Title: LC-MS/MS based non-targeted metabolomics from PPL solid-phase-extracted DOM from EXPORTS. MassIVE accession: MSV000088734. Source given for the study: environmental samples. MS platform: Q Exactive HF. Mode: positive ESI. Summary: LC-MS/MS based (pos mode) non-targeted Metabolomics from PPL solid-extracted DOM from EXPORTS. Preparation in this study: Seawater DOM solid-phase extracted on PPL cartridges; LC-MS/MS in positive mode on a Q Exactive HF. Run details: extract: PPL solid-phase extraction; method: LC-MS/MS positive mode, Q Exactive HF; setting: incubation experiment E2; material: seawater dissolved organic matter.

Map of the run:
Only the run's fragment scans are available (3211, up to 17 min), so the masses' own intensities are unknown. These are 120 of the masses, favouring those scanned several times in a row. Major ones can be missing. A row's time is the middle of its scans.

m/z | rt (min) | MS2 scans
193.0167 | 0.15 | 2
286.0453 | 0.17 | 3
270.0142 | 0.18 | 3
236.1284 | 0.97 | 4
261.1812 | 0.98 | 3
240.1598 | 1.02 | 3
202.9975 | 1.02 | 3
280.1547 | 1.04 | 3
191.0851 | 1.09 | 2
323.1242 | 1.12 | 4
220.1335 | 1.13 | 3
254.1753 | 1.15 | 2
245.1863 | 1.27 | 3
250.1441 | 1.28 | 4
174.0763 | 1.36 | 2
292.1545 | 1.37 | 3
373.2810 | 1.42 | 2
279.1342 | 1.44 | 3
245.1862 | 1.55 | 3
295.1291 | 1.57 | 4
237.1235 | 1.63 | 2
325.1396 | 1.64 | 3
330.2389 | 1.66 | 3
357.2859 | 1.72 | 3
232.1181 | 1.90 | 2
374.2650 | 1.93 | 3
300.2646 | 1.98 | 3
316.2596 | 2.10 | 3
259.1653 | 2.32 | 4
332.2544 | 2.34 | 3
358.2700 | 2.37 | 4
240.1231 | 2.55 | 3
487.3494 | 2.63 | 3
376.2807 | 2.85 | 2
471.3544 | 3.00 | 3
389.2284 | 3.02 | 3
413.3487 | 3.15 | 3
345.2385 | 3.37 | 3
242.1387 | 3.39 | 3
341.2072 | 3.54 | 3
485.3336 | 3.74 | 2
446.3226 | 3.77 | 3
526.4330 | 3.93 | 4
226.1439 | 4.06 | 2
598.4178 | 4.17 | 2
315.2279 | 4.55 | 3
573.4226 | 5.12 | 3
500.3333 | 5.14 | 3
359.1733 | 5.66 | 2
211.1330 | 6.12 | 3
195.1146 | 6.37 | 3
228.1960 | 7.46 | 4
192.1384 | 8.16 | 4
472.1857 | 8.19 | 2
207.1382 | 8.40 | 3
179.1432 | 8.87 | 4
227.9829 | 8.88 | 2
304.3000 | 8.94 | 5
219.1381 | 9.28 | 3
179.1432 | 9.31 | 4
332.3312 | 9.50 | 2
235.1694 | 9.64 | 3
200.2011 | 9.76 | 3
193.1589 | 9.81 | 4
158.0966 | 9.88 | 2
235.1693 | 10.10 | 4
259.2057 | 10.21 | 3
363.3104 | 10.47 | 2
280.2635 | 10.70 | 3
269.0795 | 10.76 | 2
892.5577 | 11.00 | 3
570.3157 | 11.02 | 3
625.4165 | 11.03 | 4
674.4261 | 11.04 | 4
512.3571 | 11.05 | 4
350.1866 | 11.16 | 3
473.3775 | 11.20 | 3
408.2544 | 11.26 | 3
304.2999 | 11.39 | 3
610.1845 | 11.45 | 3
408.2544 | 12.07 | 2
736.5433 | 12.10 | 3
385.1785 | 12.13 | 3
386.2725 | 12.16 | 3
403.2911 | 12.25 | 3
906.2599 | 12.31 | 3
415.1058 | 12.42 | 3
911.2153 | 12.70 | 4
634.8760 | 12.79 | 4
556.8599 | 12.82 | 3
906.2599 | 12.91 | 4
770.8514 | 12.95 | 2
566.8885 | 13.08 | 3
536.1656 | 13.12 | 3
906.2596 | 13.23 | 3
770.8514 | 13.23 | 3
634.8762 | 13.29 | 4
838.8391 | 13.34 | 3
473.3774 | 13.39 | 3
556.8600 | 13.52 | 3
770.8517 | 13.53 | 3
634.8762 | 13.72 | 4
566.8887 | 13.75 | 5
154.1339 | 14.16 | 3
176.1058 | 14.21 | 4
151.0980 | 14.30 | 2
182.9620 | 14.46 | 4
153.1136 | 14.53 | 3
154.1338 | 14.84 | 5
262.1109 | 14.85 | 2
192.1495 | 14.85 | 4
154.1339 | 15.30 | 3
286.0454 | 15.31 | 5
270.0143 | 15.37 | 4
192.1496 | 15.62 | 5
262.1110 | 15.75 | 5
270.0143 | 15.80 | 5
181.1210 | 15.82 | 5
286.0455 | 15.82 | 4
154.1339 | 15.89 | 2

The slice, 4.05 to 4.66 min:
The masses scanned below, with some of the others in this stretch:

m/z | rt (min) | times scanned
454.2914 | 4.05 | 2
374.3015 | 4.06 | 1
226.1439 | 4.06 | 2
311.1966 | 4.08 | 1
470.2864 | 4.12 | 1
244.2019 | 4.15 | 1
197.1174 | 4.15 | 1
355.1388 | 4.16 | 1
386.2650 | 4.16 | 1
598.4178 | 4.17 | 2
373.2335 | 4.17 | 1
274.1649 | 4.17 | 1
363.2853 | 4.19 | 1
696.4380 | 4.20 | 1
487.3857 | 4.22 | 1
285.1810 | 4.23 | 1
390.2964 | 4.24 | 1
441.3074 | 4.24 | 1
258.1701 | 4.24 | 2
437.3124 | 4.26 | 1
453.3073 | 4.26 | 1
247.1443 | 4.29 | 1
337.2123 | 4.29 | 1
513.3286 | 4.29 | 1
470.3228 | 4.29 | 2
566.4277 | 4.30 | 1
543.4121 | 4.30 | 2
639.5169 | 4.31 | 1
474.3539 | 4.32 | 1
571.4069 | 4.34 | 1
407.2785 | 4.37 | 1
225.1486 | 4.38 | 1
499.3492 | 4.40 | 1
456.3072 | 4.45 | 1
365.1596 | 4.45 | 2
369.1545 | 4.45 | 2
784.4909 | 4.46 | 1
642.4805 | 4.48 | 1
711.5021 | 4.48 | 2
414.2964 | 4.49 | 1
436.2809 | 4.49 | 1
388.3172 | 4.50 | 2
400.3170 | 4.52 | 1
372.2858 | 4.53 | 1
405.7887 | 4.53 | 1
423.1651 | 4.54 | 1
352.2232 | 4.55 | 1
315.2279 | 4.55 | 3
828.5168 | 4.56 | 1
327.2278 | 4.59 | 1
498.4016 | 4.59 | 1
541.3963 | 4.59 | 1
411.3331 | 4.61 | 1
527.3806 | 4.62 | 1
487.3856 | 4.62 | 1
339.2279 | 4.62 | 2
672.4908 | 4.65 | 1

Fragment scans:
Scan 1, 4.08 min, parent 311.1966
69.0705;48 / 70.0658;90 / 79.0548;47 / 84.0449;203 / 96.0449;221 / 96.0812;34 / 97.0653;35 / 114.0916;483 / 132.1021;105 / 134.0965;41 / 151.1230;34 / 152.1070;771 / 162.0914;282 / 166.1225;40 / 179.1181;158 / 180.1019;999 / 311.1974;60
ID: The ion is C16H27N2O4+.
Peak assignments:
  69.0705 C5H9+
  70.0658 C4H8N+
  79.0548 C6H7+
  84.0449 C4H6NO+
  96.0449 C5H6NO+
  114.0916 C6H12NO+
  132.1021 C6H14NO2+
  134.0965 C9H12N+
  152.1070 C9H14NO+
  162.0914 C10H12NO+
  166.1225 C10H16NO+
  179.1181 C10H15N2O+
  180.1019 C10H14NO2+
  311.1974 C16H27N2O4+ precursor

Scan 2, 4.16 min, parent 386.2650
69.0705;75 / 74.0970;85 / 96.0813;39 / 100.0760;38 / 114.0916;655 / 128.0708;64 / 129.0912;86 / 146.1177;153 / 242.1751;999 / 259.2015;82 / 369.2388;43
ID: C19H36N3O5+; most likely C19H35N3O5 as [M+H]+. No structure assigned. Class: Fatty Acyls.
Candidates for C19H35N3O5 [M+H]+, with the chance of each:
  COC(=O)CCCCCNC(=O)CCCCCNC(=O)CCCCC(N)=O (in silico) 11%
  other 89%
Peak assignments:
  69.0705 C5H9+
  74.0970 C4H12N+
  114.0916 C6H12NO+
  128.0708 C6H10NO2+
  129.0912 C7H13O2+
  146.1177 C7H16NO2+
  242.1751 C13H24NO3+
  369.2388 C19H33N2O5+ loss of NH3

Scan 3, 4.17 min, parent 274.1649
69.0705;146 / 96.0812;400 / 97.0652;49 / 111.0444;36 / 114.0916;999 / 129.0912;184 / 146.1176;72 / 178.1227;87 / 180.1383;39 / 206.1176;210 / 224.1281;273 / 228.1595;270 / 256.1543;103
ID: [M+H]+ of C13H23NO5; a weak lead is 6-[(6-methoxy-6-oxohexyl)amino]-6-oxohexanoic acid, COC(=O)CCCCCNC(=O)CCCCC(=O)O or something close to it. Class: Fatty Acyls.
Candidates for C13H23NO5 [M+H]+, with the chance of each:
  6-[(6-methoxy-6-oxohexyl)amino]-6-oxohexanoic acid, COC(=O)CCCCCNC(=O)CCCCC(=O)O 34%
  O=C(O)CCCCCNC(=O)CCCCCC(=O)O (in silico) 4%
  other 62%
Peak assignments:
  69.0705 C5H9+
  96.0812 C6H10N+
  97.0652 C6H9O+
  114.0916 C6H12NO+
  129.0912 C7H13O2+
  146.1176 C7H16NO2+
  178.1227 C11H16NO+
  206.1176 C12H16NO2+
  224.1281 C12H18NO3+
  228.1595 C12H22NO3+ loss of CH2O2
  256.1543 C13H22NO4+ loss of H2O

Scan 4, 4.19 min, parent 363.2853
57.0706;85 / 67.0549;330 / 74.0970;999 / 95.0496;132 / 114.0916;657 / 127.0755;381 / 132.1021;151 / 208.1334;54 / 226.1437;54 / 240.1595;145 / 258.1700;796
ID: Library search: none. No confident formula. Low-mass fragments fit 132.1021 C6H14NO2+, 127.0755 C7H11O2+, 114.0916 C6H12NO+, 95.0496 C6H7O+, 74.0970 C4H12N+, 67.0549 C5H7+, 57.0706 C4H9+.

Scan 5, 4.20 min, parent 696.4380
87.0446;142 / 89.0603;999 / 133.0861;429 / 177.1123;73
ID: [M+NH4]+ of C30H62O16, probably HO-PEG15-OH, OCCOCCOCCOCCOCCOCCOCCOCCOCCOCCOCCOCCOCCOCCOCCO. Class: Organooxygen compounds.
Candidates for C30H62O16 [M+NH4]+, with the chance of each:
  HO-PEG15-OH, OCCOCCOCCOCCOCCOCCOCCOCCOCCOCCOCCOCCOCCOCCOCCO 89%
  other 11%
Peak assignments:
  87.0446 C4H7O2+
  89.0603 C4H9O2+
  133.0861 C6H13O3+
  177.1123 C8H17O4+

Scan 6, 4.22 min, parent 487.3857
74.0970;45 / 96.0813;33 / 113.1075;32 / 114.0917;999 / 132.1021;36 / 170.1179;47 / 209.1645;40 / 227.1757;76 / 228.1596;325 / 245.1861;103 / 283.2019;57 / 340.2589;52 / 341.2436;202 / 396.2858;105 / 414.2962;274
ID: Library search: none. Formula candidates: C25H51N4O5+ 0.10. Low-mass fragments fit 114.0917 C6H12NO+.

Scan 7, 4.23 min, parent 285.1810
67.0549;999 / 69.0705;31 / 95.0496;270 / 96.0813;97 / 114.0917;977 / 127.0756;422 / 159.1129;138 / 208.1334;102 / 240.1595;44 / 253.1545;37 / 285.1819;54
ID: C14H25N2O4+; most likely C14H24N2O4 as [M+H]+. No structure assigned.
Peak assignments:
  67.0549 C5H7+
  95.0496 C6H7O+
  96.0813 C6H10N+
  114.0917 C6H12NO+
  127.0756 C7H11O2+
  159.1129 C7H15N2O2+
  208.1334 C12H18NO2+ loss of C2H7NO2
  240.1595 C13H22NO3+ loss of CH3NO
  285.1819 C14H25N2O4+ precursor

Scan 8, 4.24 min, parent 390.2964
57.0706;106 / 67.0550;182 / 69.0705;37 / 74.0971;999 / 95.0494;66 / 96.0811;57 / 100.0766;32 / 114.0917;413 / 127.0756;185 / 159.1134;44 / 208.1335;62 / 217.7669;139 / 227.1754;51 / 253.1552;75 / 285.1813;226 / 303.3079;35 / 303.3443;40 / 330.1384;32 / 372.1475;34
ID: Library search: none. Formula candidates: C19H40N3O5+ 0.44. Low-mass fragments fit 127.0756 C7H11O2+, 114.0917 C6H12NO+, 96.0811 C6H10N+, 95.0494 C6H7O+, 74.0971 C4H12N+, 67.0550 C5H7+, 57.0706 C4H9+.

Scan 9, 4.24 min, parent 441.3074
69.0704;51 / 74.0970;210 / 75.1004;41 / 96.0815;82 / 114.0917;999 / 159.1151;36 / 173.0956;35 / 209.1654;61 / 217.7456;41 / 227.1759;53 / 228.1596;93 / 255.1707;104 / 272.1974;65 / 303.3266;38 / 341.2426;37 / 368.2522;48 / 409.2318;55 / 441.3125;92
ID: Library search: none. Formula candidates: C22H41N4O5+ 0.38. Low-mass fragments fit 114.0917 C6H12NO+, 96.0815 C6H10N+, 74.0970 C4H12N+, 69.0704 C5H9+.

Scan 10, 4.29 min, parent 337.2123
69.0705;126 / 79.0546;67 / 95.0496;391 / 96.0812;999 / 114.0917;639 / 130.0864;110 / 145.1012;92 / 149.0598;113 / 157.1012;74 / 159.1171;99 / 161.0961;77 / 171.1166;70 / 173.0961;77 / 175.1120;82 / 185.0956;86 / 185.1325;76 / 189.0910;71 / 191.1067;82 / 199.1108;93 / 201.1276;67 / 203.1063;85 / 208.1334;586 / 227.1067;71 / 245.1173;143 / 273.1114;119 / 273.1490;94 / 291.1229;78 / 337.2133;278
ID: C18H29N2O4+; most likely C18H28N2O4 as [M+H]+. No structure assigned. A better scan would help confirm this.
Peak assignments:
  69.0705 C5H9+
  79.0546 C6H7+
  95.0496 C6H7O+
  96.0812 C6H10N+
  114.0917 C6H12NO+
  130.0864 C6H12NO2+
  145.1012 C11H13+
  149.0598 C9H9O2+
  157.1012 C12H13+
  159.1171 C12H15+
  161.0961 C11H13O+
  171.1166 C13H15+
  173.0961 C12H13O+
  175.1120 C12H15O+
  185.1325 C14H17+
  189.0910 C12H13O2+
  191.1067 C12H15O2+
  201.1276 C14H17O+
  208.1334 C12H18NO2+
  227.1067 C15H15O2+
  245.1173 C15H17O3+
  273.1490 C17H21O3+
  337.2133 C18H29N2O4+ precursor

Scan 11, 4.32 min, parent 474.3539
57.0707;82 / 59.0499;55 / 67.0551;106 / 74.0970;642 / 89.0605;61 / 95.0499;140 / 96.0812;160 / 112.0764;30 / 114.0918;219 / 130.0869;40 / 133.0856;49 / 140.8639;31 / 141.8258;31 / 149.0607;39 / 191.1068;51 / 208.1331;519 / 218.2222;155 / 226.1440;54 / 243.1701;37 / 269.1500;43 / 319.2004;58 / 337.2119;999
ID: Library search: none. No confident formula. Low-mass fragments fit 114.0918 C6H12NO+, 96.0812 C6H10N+, 95.0499 C6H7O+, 89.0605 C4H9O2+, 74.0970 C4H12N+, 59.0499 C3H7O+.

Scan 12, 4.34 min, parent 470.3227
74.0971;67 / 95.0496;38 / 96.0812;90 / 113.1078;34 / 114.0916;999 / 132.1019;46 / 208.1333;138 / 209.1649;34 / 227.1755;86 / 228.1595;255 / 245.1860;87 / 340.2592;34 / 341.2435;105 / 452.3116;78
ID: Tentative composition C24H44N3O6+.
Peak assignments:
  74.0971 C4H12N+
  96.0812 C6H10N+
  114.0916 C6H12NO+
  132.1019 C6H14NO2+
  208.1333 C12H18NO2+
  227.1755 C12H23N2O2+
  228.1595 C12H22NO3+
  245.1860 C12H25N2O3+
  341.2435 C18H33N2O4+

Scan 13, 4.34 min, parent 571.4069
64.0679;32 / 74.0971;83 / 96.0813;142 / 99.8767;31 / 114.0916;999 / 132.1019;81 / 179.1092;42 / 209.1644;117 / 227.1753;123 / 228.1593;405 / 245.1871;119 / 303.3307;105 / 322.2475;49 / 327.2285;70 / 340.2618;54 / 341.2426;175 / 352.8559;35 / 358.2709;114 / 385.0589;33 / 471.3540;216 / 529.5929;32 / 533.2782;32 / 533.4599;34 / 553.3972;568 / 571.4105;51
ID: C29H55N4O7+; most likely C29H54N4O7 as [M+H]+. No structure assigned.
Candidates for C29H54N4O7 [M+H]+, with the chance of each:
  CC(C)(C)OC(=O)NCCCCCC(=O)NCCCCCC(=O)NCCCCCC(=O)NCCCCCC(=O)O 43%
  other 57%
Peak assignments:
  74.0971 C4H12N+
  96.0813 C6H10N+
  114.0916 C6H12NO+
  132.1019 C6H14NO2+
  227.1753 C12H23N2O2+
  245.1871 C12H25N2O3+
  327.2285 C17H31N2O4+
  358.2709 C18H36N3O4+
  553.3972 C29H53N4O6+ loss of H2O
  571.4105 C29H55N4O7+ precursor

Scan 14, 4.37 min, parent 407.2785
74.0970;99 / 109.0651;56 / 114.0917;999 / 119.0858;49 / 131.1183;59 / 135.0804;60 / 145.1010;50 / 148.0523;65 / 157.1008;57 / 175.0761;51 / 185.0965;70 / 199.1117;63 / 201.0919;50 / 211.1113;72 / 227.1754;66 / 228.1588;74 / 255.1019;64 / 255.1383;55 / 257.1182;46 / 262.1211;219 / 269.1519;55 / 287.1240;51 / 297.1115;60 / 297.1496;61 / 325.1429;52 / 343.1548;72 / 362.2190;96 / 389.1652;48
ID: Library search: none. No confident formula. Low-mass fragments fit 131.1183 C6H15N2O+, 114.0917 C6H12NO+, 109.0651 C7H9O+, 74.0970 C4H12N+.

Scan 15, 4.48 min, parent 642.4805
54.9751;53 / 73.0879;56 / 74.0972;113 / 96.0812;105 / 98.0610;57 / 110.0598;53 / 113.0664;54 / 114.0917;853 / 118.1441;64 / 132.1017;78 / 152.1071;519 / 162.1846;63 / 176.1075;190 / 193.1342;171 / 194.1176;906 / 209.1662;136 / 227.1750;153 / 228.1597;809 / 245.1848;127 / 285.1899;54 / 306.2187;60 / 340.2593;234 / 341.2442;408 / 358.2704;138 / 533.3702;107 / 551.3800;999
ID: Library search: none. No confident formula. Low-mass fragments fit 152.1071 C9H14NO+, 114.0917 C6H12NO+, 96.0812 C6H10N+, 74.0972 C4H12N+.

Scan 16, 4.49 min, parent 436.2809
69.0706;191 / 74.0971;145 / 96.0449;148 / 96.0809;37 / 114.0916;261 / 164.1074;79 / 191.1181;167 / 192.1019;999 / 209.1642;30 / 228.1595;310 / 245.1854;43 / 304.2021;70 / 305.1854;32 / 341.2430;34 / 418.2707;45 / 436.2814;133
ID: C23H38N3O5+; most likely C23H37N3O5 as [M+H]+. No structure assigned. Class: Fatty Acyls.
Peak assignments:
  69.0706 C5H9+
  74.0971 C4H12N+
  96.0449 C5H6NO+
  114.0916 C6H12NO+
  164.1074 C10H14NO+
  191.1181 C11H15N2O+
  192.1019 C11H14NO2+
  228.1595 C12H22NO3+
  304.2021 C17H26N3O2+
  418.2707 C23H36N3O4+ loss of H2O
  436.2814 C23H38N3O5+ precursor

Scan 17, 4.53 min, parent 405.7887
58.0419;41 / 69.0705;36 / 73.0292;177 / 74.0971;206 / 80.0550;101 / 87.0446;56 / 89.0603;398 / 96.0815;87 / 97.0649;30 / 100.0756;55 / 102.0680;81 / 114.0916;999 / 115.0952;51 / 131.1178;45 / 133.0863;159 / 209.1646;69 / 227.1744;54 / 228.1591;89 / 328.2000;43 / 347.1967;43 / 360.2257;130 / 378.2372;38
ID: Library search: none. No confident formula. Low-mass fragments fit 133.0863 C6H13O3+, 114.0916 C6H12NO+, 100.0756 C5H10NO+, 96.0815 C6H10N+, 89.0603 C4H9O2+, 87.0446 C4H7O2+, 74.0971 C4H12N+, 73.0292 C3H5O2+.

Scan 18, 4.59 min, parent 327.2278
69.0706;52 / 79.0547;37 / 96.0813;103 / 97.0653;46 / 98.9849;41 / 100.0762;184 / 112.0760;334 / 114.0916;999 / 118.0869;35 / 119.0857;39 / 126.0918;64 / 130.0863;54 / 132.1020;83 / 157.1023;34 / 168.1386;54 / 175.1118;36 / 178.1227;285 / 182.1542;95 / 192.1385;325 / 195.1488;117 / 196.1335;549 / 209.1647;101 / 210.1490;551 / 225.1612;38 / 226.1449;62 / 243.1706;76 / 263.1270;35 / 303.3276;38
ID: The ion is C17H31N2O4+.
Peak assignments:
  69.0706 C5H9+
  96.0813 C6H10N+
  97.0653 C6H9O+
  100.0762 C5H10NO+
  112.0760 C6H10NO+
  114.0916 C6H12NO+
  126.0918 C7H12NO+
  130.0863 C6H12NO2+
  132.1020 C6H14NO2+
  168.1386 C10H18NO+
  178.1227 C11H16NO+
  182.1542 C11H20NO+
  192.1385 C12H18NO+
  196.1335 C11H18NO2+
  209.1647 C12H21N2O+
  210.1490 C12H20NO2+
  226.1449 C12H20NO3+
  243.1706 C12H23N2O3+ loss of C5H8O

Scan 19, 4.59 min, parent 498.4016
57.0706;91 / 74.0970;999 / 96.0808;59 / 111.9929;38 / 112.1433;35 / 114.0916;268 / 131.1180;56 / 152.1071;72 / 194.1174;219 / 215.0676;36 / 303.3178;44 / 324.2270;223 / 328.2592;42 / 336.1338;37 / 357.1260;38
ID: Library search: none. Formula candidates: C26H52N5O4+ 0.10. Low-mass fragments fit 152.1071 C9H14NO+, 131.1180 C6H15N2O+, 114.0916 C6H12NO+, 96.0808 C6H10N+, 74.0970 C4H12N+, 57.0706 C4H9+.

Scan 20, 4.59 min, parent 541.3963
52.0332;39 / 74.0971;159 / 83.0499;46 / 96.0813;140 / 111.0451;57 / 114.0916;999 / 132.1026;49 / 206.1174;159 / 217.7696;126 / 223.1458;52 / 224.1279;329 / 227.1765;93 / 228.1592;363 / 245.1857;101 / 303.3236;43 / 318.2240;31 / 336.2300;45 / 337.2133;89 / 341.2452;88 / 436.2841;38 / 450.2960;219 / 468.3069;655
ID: The ion is C28H53N4O6+. Another ion of the same compound would help confirm this.
Peak assignments:
  74.0971 C4H12N+
  83.0499 C5H7O+
  96.0813 C6H10N+
  111.0451 C6H7O2+
  114.0916 C6H12NO+
  132.1026 C6H14NO2+
  206.1174 C12H16NO2+
  223.1458 C12H19N2O2+
  227.1765 C12H23N2O2+
  336.2300 C18H30N3O3+
  337.2133 C18H29N2O4+
  341.2452 C18H33N2O4+
  468.3069 C24H42N3O6+ loss of C4H11N

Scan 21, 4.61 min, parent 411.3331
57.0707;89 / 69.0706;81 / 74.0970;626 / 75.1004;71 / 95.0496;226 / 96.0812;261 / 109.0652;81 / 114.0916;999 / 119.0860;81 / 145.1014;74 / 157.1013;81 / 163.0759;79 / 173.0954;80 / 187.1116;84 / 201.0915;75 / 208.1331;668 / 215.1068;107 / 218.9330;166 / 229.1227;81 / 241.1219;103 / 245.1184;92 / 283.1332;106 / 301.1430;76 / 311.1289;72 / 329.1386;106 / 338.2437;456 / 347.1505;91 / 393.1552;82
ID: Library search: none. Formula candidates: C22H43N4O3+ 0.36. Low-mass fragments fit 157.1013 C12H13+, 145.1014 C11H13+, 119.0860 C9H11+, 114.0916 C6H12NO+, 109.0652 C7H9O+, 96.0812 C6H10N+, 95.0496 C6H7O+, 74.0970 C4H12N+, 69.0706 C5H9+.

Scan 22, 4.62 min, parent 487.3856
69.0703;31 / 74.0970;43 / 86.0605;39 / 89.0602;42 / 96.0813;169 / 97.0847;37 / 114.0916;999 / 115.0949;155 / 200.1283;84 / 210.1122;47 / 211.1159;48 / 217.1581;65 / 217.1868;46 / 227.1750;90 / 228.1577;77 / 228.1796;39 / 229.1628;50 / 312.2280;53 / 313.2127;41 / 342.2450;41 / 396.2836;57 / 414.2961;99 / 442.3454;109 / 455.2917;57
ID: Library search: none. No confident formula. Low-mass fragments fit 114.0916 C6H12NO+, 96.0813 C6H10N+.

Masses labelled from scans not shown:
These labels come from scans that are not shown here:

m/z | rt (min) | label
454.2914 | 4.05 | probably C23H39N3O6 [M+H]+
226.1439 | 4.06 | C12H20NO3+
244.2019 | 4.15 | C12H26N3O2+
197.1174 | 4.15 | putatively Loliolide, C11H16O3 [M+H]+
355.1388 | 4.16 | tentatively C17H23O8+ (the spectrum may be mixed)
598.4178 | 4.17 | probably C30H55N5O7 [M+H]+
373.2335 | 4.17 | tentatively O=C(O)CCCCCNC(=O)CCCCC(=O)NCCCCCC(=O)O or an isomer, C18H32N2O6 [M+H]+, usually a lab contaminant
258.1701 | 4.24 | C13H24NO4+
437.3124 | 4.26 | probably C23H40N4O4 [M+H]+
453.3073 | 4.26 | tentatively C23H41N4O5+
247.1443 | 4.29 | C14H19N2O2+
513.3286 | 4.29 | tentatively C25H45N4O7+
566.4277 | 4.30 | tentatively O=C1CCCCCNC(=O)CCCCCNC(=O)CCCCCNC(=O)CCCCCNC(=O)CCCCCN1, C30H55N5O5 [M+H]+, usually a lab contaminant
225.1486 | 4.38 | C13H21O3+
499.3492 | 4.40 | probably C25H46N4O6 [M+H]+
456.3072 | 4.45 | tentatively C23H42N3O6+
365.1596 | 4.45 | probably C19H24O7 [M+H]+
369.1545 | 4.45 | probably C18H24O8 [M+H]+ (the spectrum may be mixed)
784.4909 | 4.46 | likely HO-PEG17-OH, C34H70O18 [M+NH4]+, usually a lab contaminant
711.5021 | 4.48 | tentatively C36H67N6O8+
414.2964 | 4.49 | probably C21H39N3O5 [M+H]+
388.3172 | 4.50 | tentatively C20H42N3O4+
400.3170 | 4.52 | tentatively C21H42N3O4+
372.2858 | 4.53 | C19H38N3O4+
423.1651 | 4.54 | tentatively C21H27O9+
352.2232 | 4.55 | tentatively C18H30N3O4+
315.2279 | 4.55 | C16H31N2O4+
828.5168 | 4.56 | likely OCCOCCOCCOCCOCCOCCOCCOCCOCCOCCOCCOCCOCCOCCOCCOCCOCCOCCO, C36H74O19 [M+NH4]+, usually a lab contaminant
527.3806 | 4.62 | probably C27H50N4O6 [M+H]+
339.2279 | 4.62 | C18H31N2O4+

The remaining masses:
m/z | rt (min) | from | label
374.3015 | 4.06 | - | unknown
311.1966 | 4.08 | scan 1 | C16H27N2O4+
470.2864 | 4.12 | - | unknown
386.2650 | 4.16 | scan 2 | probably C19H35N3O5 [M+H]+
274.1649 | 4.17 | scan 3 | tentatively 6-[(6-methoxy-6-oxohexyl)amino]-6-oxohexanoic acid or an isomer, C13H23NO5 [M+H]+, usually a lab contaminant
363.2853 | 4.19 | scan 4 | unknown
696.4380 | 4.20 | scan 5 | likely HO-PEG15-OH, C30H62O16 [M+NH4]+, usually a lab contaminant
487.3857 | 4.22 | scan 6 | unknown
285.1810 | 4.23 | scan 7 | probably C14H24N2O4 [M+H]+
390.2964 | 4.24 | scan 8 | unknown
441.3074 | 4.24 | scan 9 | unknown
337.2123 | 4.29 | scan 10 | probably C18H28N2O4 [M+H]+
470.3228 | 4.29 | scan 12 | tentatively C24H44N3O6+
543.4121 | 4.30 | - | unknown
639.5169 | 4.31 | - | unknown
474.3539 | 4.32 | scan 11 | unknown
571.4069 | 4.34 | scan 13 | probably C29H54N4O7 [M+H]+
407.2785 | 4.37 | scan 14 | unknown
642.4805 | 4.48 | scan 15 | unknown
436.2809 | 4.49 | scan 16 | probably C23H37N3O5 [M+H]+
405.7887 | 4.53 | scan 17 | unknown
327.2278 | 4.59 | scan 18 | C17H31N2O4+
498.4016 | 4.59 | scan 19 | unknown
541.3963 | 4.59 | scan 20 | probably C28H53N4O6+
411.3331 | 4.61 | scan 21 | unknown
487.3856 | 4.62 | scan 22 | unknown
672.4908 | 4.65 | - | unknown